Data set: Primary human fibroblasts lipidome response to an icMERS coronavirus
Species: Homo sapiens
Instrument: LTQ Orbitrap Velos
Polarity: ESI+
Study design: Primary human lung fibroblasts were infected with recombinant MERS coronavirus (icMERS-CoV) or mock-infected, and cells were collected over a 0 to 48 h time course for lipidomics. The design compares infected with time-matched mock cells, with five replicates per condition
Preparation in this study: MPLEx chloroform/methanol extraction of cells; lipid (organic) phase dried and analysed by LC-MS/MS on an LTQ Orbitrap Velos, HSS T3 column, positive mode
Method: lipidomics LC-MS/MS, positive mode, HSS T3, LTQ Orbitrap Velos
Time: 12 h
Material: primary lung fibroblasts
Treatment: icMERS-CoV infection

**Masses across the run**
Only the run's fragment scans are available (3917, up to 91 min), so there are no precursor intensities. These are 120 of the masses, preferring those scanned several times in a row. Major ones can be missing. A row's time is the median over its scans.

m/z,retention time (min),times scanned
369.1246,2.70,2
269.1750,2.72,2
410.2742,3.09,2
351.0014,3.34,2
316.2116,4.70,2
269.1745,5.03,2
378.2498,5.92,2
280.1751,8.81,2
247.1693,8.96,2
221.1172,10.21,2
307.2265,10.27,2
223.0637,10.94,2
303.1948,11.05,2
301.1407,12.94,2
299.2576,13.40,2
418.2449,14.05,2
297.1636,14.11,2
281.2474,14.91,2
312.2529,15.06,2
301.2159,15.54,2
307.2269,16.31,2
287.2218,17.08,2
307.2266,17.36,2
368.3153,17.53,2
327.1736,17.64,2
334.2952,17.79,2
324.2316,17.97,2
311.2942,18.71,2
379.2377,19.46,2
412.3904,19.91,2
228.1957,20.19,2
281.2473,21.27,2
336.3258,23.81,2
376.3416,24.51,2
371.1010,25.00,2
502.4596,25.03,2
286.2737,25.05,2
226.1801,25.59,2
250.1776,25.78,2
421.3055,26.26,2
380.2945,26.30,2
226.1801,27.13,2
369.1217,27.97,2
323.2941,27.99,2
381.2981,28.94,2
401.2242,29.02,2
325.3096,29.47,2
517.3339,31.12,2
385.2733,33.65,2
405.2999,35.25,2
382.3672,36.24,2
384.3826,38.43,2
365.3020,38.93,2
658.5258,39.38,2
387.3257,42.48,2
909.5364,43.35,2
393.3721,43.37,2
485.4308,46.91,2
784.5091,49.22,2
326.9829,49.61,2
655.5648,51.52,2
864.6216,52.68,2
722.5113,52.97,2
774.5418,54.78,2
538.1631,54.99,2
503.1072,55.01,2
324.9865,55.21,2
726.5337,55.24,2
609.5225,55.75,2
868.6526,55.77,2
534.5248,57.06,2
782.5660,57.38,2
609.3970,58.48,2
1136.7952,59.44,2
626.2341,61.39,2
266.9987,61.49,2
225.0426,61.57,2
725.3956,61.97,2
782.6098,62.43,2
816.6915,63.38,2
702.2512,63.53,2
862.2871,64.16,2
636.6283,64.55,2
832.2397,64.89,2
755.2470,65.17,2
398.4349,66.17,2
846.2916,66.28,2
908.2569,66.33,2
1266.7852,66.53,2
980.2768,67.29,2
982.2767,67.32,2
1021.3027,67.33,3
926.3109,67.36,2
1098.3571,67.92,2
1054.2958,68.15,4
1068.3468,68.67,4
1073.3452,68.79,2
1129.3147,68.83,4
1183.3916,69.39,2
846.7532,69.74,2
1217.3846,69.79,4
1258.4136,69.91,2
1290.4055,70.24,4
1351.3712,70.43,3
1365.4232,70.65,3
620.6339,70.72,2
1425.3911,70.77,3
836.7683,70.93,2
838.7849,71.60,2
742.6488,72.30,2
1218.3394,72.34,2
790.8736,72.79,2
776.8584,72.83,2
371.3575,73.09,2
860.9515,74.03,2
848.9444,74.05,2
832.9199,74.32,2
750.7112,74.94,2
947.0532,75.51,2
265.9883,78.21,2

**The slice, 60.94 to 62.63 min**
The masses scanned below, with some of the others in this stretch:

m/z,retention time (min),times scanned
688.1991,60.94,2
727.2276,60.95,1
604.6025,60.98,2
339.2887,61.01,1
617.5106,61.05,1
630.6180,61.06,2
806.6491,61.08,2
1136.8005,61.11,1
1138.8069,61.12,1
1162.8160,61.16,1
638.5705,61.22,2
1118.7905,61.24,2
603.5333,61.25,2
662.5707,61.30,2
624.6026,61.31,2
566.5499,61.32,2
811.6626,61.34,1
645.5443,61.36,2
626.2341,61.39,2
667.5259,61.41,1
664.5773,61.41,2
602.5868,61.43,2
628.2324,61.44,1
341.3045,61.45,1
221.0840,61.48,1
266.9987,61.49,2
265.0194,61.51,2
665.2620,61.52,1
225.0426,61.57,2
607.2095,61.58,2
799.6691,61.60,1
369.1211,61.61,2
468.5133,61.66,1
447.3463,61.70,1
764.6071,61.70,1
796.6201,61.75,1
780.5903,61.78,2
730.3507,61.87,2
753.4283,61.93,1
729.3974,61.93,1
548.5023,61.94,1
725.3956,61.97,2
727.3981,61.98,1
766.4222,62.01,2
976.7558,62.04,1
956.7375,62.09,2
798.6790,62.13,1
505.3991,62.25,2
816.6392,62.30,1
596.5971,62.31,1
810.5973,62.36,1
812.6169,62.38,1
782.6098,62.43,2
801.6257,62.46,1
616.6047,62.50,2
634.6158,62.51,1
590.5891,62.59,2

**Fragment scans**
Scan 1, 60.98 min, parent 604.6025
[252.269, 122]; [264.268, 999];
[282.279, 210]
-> The fragments point to ceramide: Cer 18:1;O2/22:0, C40H79NO3, [M+H-H2O]+.
Peak formulas, by exact mass: m/z 282.279 C18H36NO+ | m/z 264.268 C18H34N+ | m/z 252.269 C17H34N+

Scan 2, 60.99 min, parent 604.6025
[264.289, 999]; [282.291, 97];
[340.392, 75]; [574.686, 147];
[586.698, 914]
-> Composition C40H78NO2+; not identified further. This scan alone may not settle the call. Some main peaks are unassigned, so the spectrum may be mixed.

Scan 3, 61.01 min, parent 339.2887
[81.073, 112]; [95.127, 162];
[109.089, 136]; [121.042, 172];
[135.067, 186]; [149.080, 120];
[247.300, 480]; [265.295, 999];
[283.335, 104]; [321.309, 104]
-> Composition C21H39O3+; not identified further. This scan alone may not settle the call. Some main peaks are unassigned, so the spectrum may be mixed.

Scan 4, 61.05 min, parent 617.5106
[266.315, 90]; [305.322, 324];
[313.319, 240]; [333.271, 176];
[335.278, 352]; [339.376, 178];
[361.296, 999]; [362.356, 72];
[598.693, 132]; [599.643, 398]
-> Composition C37H70NaO5+; not identified further. This ion alone may not settle the call.

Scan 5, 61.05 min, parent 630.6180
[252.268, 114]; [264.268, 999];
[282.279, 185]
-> Fragments are those of a ceramide. Mass fits Cer 18:1;O2/24:1, C42H81NO3, as [M+H-H2O]+.
Peak formulas, by exact mass: m/z 282.279 C18H36NO+ | m/z 264.268 C18H34N+ | m/z 252.268 C17H34N+

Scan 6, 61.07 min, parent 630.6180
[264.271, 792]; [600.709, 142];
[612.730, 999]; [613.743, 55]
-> Tentative composition C42H80NO2+. Some main peaks are unassigned, so the spectrum may be mixed.

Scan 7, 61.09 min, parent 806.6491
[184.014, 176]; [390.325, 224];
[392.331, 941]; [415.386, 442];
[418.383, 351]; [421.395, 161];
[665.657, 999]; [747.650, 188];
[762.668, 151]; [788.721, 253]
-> A weak lead: HexCer 42:3;O3, C48H89NO9, [M+H-H2O]+.

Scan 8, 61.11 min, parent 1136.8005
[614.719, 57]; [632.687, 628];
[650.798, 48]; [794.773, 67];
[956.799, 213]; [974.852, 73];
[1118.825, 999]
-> Tentative composition C60H114NO18+. This ion alone may not settle the call. Some main peaks are unassigned, so the spectrum may be mixed.

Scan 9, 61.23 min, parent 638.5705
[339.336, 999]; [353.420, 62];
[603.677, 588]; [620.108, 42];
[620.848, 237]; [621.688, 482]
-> Tentative composition C39H76NO5+. This scan alone may not settle the call. Some main peaks are unassigned, so the spectrum may be mixed.

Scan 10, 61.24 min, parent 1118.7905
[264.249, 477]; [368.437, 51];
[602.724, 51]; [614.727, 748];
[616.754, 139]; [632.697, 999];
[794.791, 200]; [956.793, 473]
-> Composition C60H112NO17+; not identified further. This scan alone may not settle the call.

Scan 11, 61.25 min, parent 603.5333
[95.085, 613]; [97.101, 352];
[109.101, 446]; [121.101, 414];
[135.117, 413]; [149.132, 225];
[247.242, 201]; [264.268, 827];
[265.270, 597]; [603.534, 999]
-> By mass alone: 149.132 C11H17+, 135.117 C10H15+, 121.101 C9H13+, 109.101 C8H13+, 97.101 C7H13+, 95.085 C7H11+.

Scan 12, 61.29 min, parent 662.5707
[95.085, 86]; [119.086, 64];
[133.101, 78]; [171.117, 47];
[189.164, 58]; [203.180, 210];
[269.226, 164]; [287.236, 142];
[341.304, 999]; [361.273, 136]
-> Lipid DG 18:0_20:4 (C41H72O5, [M+NH4]+), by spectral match. Compound class: diacylglycerol.
Peak formulas, by exact mass: m/z 361.273 C23H37O3+ | m/z 341.304 C21H41O3+ | m/z 287.236 C20H31O+ | m/z 269.226 C20H29+ | m/z 203.180 C15H23+ | m/z 189.164 C14H21+ | m/z 171.117 C13H15+ | m/z 133.101 C10H13+ | m/z 119.086 C9H11+ | m/z 95.085 C7H11+

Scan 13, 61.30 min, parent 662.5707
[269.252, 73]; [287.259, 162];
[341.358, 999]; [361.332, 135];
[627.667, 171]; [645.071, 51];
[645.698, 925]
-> Composition C41H76NO5+; not identified further. This scan alone may not settle the call. Some main peaks are unassigned, so the spectrum may be mixed.

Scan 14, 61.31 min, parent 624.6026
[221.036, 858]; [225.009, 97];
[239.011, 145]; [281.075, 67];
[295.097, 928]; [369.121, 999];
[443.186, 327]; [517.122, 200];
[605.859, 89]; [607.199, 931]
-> Reads as siloxane background ion. This scan alone may not settle the call. Estimated probability 0.93.

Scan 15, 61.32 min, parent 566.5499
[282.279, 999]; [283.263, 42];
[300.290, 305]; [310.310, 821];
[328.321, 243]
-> Ion C36H72NO3+, likely [M+H]+ of C36H71NO3; structure open. Estimated probability 0.99. Likely class: Fatty Acyls.
Chance of each structure for C36H71NO3 [M+H]+: N-hexadecanoyl-N-(2-hydroxyethyl)octadecanamide, CCCCCCCCCCCCCCCCCC(=O)N(CCO)C(=O)CCCCCCCCCCCCCCC (0.06) | CCCCCCCCCCCCCCCCCC(=O)NCCOC(=O)CCCCCCCCCCCCCCC (in silico) (0.03) | CCCCCCCCCCCCCCCCCC(=O)OCCNC(=O)CCCCCCCCCCCCCCC (in silico) (0.03) | none of these (0.88)
Peak formulas, by exact mass: m/z 328.321 C20H42NO2+ | m/z 310.310 C20H40NO+ | m/z 300.290 C18H38NO2+ | m/z 283.263 C18H35O2+ | m/z 282.279 C18H36NO+

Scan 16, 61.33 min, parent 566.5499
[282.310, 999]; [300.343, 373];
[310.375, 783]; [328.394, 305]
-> Tentative composition C36H72NO3+. Some main peaks are unassigned, so the spectrum may be mixed.

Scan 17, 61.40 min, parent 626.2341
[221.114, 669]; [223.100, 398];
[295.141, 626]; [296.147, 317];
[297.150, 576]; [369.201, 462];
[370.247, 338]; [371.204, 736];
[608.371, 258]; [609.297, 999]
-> Reads as siloxane background ion. This scan alone may not settle the call. Estimated probability 0.93.

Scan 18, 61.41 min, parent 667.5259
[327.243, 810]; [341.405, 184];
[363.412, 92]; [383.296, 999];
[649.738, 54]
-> Tentative composition C41H72NaO5+. This ion alone may not settle the call. Estimated probability 0.80.
Peak formulas, by exact mass: m/z 383.296 C26H39O2+

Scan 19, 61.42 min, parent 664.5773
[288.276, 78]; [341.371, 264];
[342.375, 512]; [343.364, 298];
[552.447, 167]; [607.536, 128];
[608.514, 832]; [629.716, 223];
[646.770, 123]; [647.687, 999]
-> Tentative composition C41H76NO5+. The selected precursor is its M+2 isotope peak.

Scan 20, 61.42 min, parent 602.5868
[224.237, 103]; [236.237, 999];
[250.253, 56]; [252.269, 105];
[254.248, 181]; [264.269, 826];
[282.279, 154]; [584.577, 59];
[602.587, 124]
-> Lipid: Cer 40:2;O2 (C40H77NO3, [M+H-H2O]+).
Peak formulas, by exact mass: m/z 602.587 C40H76NO2+ (precursor) | m/z 584.577 C40H74NO+ (H2O lost) | m/z 282.279 C18H36NO+ | m/z 264.269 C18H34N+ | m/z 254.248 C16H32NO+ | m/z 252.269 C17H34N+ | m/z 250.253 C17H32N+ | m/z 236.237 C16H30N+ | m/z 224.237 C15H30N+

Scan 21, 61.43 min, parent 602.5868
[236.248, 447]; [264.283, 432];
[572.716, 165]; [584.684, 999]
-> Composition C40H76NO2+; not identified further. This scan alone may not settle the call. Some main peaks are unassigned, so the spectrum may be mixed.

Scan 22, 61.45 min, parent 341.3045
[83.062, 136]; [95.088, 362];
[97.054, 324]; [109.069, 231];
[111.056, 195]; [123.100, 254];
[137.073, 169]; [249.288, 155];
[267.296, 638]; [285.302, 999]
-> Composition C21H41O3+; not identified further. This scan alone may not settle the call. Some main peaks are unassigned, so the spectrum may be mixed.

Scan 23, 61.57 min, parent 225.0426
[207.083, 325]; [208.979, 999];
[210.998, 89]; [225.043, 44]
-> Reads as siloxane background ion. This scan alone may not settle the call. Estimated probability 0.93.

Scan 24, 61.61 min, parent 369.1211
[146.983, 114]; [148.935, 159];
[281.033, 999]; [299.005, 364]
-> Reads as siloxane background ion. This scan alone may not settle the call. Estimated probability 0.93.

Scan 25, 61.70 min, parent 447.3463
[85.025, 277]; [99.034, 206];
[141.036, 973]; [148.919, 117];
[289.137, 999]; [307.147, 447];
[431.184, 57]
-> Tentative composition C28H47O4+. Some main peaks are unassigned, so the spectrum may be mixed.

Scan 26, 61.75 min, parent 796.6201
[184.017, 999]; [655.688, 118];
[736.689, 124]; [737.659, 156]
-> Tentative composition C46H87NO7P+.

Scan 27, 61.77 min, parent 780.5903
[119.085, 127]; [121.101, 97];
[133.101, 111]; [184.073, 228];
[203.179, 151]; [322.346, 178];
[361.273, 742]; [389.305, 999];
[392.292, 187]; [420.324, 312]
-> Composition C45H83NO7P+; not identified further. Estimated probability 1.00. Likely class: Glycerophospholipids.
Peak formulas, by exact mass: m/z 420.324 C22H47NO4P+ | m/z 392.292 C20H43NO4P+ | m/z 389.305 C25H41O3+ | m/z 361.273 C23H37O3+ | m/z 322.346 C22H44N+ | m/z 203.179 C15H23+ | m/z 184.073 C5H15NO4P+ | m/z 133.101 C10H13+ | m/z 121.101 C9H13+ | m/z 119.085 C9H11+

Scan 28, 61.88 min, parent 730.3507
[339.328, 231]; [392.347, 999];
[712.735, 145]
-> Formula C39H45F2N7O5 ([M+H]+), rings plus double bonds: 20. No structure assigned.

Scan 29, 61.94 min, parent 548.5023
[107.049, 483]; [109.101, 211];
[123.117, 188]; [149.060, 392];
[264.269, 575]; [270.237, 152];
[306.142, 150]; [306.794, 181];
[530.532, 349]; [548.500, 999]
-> Tentative composition C35H66NO3+. This scan alone may not settle the call. Estimated probability 0.78.
Chance of each structure for C35H62O3 [M+NH4]+: Irganox 1076, CCCCCCCCCCCCCCCCCCOC(=O)CCc1cc(C(C)(C)C)c(O)c(C(C)(C)C)c1 (0.12) | hexacosyl 3-(4-hydroxyphenyl)propanoate, CCCCCCCCCCCCCCCCCCCCCCCCCCOC(=O)CCc1ccc(O)cc1 (0.07) | 3-(4-hydroxyphenyl)propyl hexacosanoate, CCCCCCCCCCCCCCCCCCCCCCCCCC(=O)OCCCc1ccc(O)cc1 (0.03) | none of these (0.78)
Peak formulas, by exact mass: m/z 548.500 C35H66NO3+ (precursor) | m/z 264.269 C18H34N+ | m/z 149.060 C9H9O2+ | m/z 123.117 C9H15+ | m/z 109.101 C8H13+ | m/z 107.049 C7H7O+

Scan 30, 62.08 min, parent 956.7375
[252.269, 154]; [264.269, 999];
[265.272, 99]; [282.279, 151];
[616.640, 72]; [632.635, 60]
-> A weak lead: Hex2Cer 42:1;O2, C54H103NO13, [M+H-H2O]+. Estimated probability 0.67.
Peak formulas, by exact mass: m/z 632.635 C42H82NO2+ | m/z 616.640 C42H82NO+ | m/z 282.279 C18H36NO+ | m/z 264.269 C18H34N+ | m/z 252.269 C17H34N+

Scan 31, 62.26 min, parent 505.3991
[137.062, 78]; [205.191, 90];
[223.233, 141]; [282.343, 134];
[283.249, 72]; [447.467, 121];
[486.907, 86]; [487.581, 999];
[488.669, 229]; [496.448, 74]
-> Tentative composition C30H53N2O4+. This scan alone may not settle the call. Some main peaks are unassigned, so the spectrum may be mixed.

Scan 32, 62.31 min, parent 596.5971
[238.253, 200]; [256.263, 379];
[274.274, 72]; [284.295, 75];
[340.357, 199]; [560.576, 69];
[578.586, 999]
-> Probably Cer 38:0;O2, C38H77NO3, as [M+H]+. Estimated probability 0.82.
Peak formulas, by exact mass: m/z 578.586 C38H76NO2+ (H2O lost) | m/z 560.576 C38H74NO+ (2 H2O lost) | m/z 340.357 C22H46NO+ | m/z 284.295 C18H38NO+ | m/z 274.274 C16H36NO2+ | m/z 256.263 C16H34NO+ | m/z 238.253 C16H32N+

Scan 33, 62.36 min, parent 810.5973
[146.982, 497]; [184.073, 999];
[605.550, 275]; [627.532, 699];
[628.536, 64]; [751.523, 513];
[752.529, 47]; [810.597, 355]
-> Composition C44H86NNaO8P+; not identified further. This scan alone may not settle the call. Estimated probability 0.93.
Peak formulas, by exact mass: m/z 810.597 C44H86NNaO8P+ (precursor) | m/z 751.523 C41H77NaO8P+ (C3H9N lost) | m/z 605.550 C39H73O4+ | m/z 146.982 C2H5NaO4P+

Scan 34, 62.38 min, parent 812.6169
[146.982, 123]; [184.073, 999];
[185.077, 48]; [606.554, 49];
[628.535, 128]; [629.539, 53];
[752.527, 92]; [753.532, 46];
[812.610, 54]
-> Ion C46H87NO8P+, likely [M+H]+ of C46H86NO8P; structure open. Estimated probability 0.99. Likely class: Glycerophospholipids.
Peak formulas, by exact mass: m/z 812.610 C46H87NO8P+ (precursor) | m/z 184.073 C5H15NO4P+

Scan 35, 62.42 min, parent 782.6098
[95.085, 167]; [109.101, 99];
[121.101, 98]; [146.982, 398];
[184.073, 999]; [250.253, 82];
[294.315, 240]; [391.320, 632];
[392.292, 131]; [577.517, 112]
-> Tentative composition C45H85NO7P+. Estimated probability 0.77.
Peak formulas, by exact mass: m/z 577.517 C37H69O4+ | m/z 392.292 C20H43NO4P+ | m/z 391.320 C25H43O3+ | m/z 294.315 C20H40N+ | m/z 250.253 C17H32N+ | m/z 184.073 C5H15NO4P+ | m/z 121.101 C9H13+ | m/z 109.101 C8H13+ | m/z 95.085 C7H11+

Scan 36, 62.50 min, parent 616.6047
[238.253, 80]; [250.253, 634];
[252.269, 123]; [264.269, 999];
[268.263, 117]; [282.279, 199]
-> Composition C41H78NO2+; not identified further. Estimated probability 0.99. Likely class: Sphingolipids.
Peak formulas, by exact mass: m/z 282.279 C18H36NO+ | m/z 268.263 C17H34NO+ | m/z 264.269 C18H34N+ | m/z 252.269 C17H34N+ | m/z 250.253 C17H32N+ | m/z 238.253 C16H32N+

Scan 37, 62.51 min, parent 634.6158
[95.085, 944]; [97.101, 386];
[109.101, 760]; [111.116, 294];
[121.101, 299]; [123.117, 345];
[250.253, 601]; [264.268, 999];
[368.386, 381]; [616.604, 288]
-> ceramide; Cer 41:2;O2; C41H79NO3; [M+H]+. Sum composition; the individual chains are not resolved.
Peak formulas, by exact mass: m/z 616.604 C41H78NO2+ (H2O lost) | m/z 264.268 C18H34N+ | m/z 250.253 C17H32N+ | m/z 123.117 C9H15+ | m/z 121.101 C9H13+ | m/z 111.116 C8H15+ | m/z 109.101 C8H13+ | m/z 97.101 C7H13+ | m/z 95.085 C7H11+

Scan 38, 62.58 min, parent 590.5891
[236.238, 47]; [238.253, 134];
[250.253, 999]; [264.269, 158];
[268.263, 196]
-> Ion C39H76NO2+, likely [M+H-H2O]+ of C39H77NO3; structure open. Estimated probability 0.98. Likely class: Sphingolipids.
Peak formulas, by exact mass: m/z 268.263 C17H34NO+ | m/z 264.269 C18H34N+ | m/z 250.253 C17H32N+ | m/z 238.253 C16H32N+ | m/z 236.238 C16H30N+

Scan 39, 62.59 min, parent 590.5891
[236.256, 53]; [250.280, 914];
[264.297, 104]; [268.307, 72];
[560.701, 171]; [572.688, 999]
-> Composition C39H76NO2+; not identified further. This scan alone may not settle the call. Some main peaks are unassigned, so the spectrum may be mixed.

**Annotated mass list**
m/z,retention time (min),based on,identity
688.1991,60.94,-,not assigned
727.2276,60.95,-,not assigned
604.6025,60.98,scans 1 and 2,"Cer 18:1;O2/22:0, C40H79NO3 [M+H-H2O]+"
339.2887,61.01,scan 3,probably C21H39O3+ (the spectrum may be mixed)
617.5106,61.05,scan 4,probably C37H70NaO5+
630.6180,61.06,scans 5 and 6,"Cer 18:1;O2/24:1, C42H81NO3 [M+H-H2O]+"
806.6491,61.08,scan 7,"tentatively HexCer 42:3;O3, C48H89NO9 [M+H-H2O]+"
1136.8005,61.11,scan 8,tentatively C60H114NO18+ (the spectrum may be mixed)
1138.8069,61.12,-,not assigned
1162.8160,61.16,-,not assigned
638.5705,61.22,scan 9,tentatively C39H76NO5+ (the spectrum may be mixed)
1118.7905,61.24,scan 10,probably C60H112NO17+
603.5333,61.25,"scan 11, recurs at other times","not assigned (perhaps background, or a peak's tail)"
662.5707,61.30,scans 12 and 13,"putatively DG 18:0_20:4, C41H72O5 [M+NH4]+"
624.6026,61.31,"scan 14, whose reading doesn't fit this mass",not assigned
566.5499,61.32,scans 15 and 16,probably C36H71NO3 [M+H]+
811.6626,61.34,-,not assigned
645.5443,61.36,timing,probably [M+H]+ of the molecule that gives 662.5707 (putatively DG 18:0_20:4)
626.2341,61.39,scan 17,probably a siloxane background ion
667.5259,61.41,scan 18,tentatively C41H72NaO5+
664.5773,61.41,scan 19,perhaps an isotope peak of C41H76NO5+
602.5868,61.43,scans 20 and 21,"Cer 40:2;O2, C40H77NO3 [M+H-H2O]+"
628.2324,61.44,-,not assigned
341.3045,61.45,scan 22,probably C21H41O3+ (the spectrum may be mixed)
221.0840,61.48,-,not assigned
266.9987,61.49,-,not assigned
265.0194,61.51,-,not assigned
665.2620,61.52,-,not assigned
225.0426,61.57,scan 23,probably a siloxane background ion
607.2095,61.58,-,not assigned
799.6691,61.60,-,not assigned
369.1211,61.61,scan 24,probably a siloxane background ion
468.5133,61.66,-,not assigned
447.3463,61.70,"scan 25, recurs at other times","tentatively C28H47O4+ (the spectrum may be mixed) (perhaps background, or a peak's tail)"
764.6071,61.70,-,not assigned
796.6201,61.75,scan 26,tentatively C46H87NO7P+
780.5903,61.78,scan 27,C45H83NO7P+
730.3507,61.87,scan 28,probably C39H45F2N7O5 [M+H]+
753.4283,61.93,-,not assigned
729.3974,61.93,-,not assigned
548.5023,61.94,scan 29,tentatively C35H66NO3+
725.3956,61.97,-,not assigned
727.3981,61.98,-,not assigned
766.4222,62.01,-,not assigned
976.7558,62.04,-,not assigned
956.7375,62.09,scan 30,"tentatively Hex2Cer 42:1;O2, C54H103NO13 [M+H-H2O]+"
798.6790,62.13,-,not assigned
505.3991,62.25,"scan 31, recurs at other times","tentatively C30H53N2O4+ (the spectrum may be mixed) (perhaps background, or a peak's tail)"
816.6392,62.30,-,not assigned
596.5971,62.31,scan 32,"likely Cer 38:0;O2, C38H77NO3 [M+H]+"
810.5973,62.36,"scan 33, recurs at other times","probably C44H86NNaO8P+ (perhaps background, or a peak's tail)"
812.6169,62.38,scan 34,probably C46H86NO8P [M+H]+
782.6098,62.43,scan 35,tentatively C45H85NO7P+
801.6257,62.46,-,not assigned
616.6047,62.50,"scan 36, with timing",probably [M+H-H2O]+ of the molecule that gives 634.6158 (Cer 41:2;O2)
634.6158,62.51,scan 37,"Cer 41:2;O2, C41H79NO3 [M+H]+"
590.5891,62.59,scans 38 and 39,probably C39H77NO3 [M+H-H2O]+

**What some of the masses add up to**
- At 61.30 min, 2 masses probably come from one molecule, putatively DG 18:0_20:4 (C41H72O5): 662.5707 [M+NH4]+ and 645.5443 [M+H]+.
- At 62.51 min, 2 masses probably come from one molecule, Cer 41:2;O2 (C41H79NO3): 634.6158 [M+H]+ and 616.6047 [M+H-H2O]+.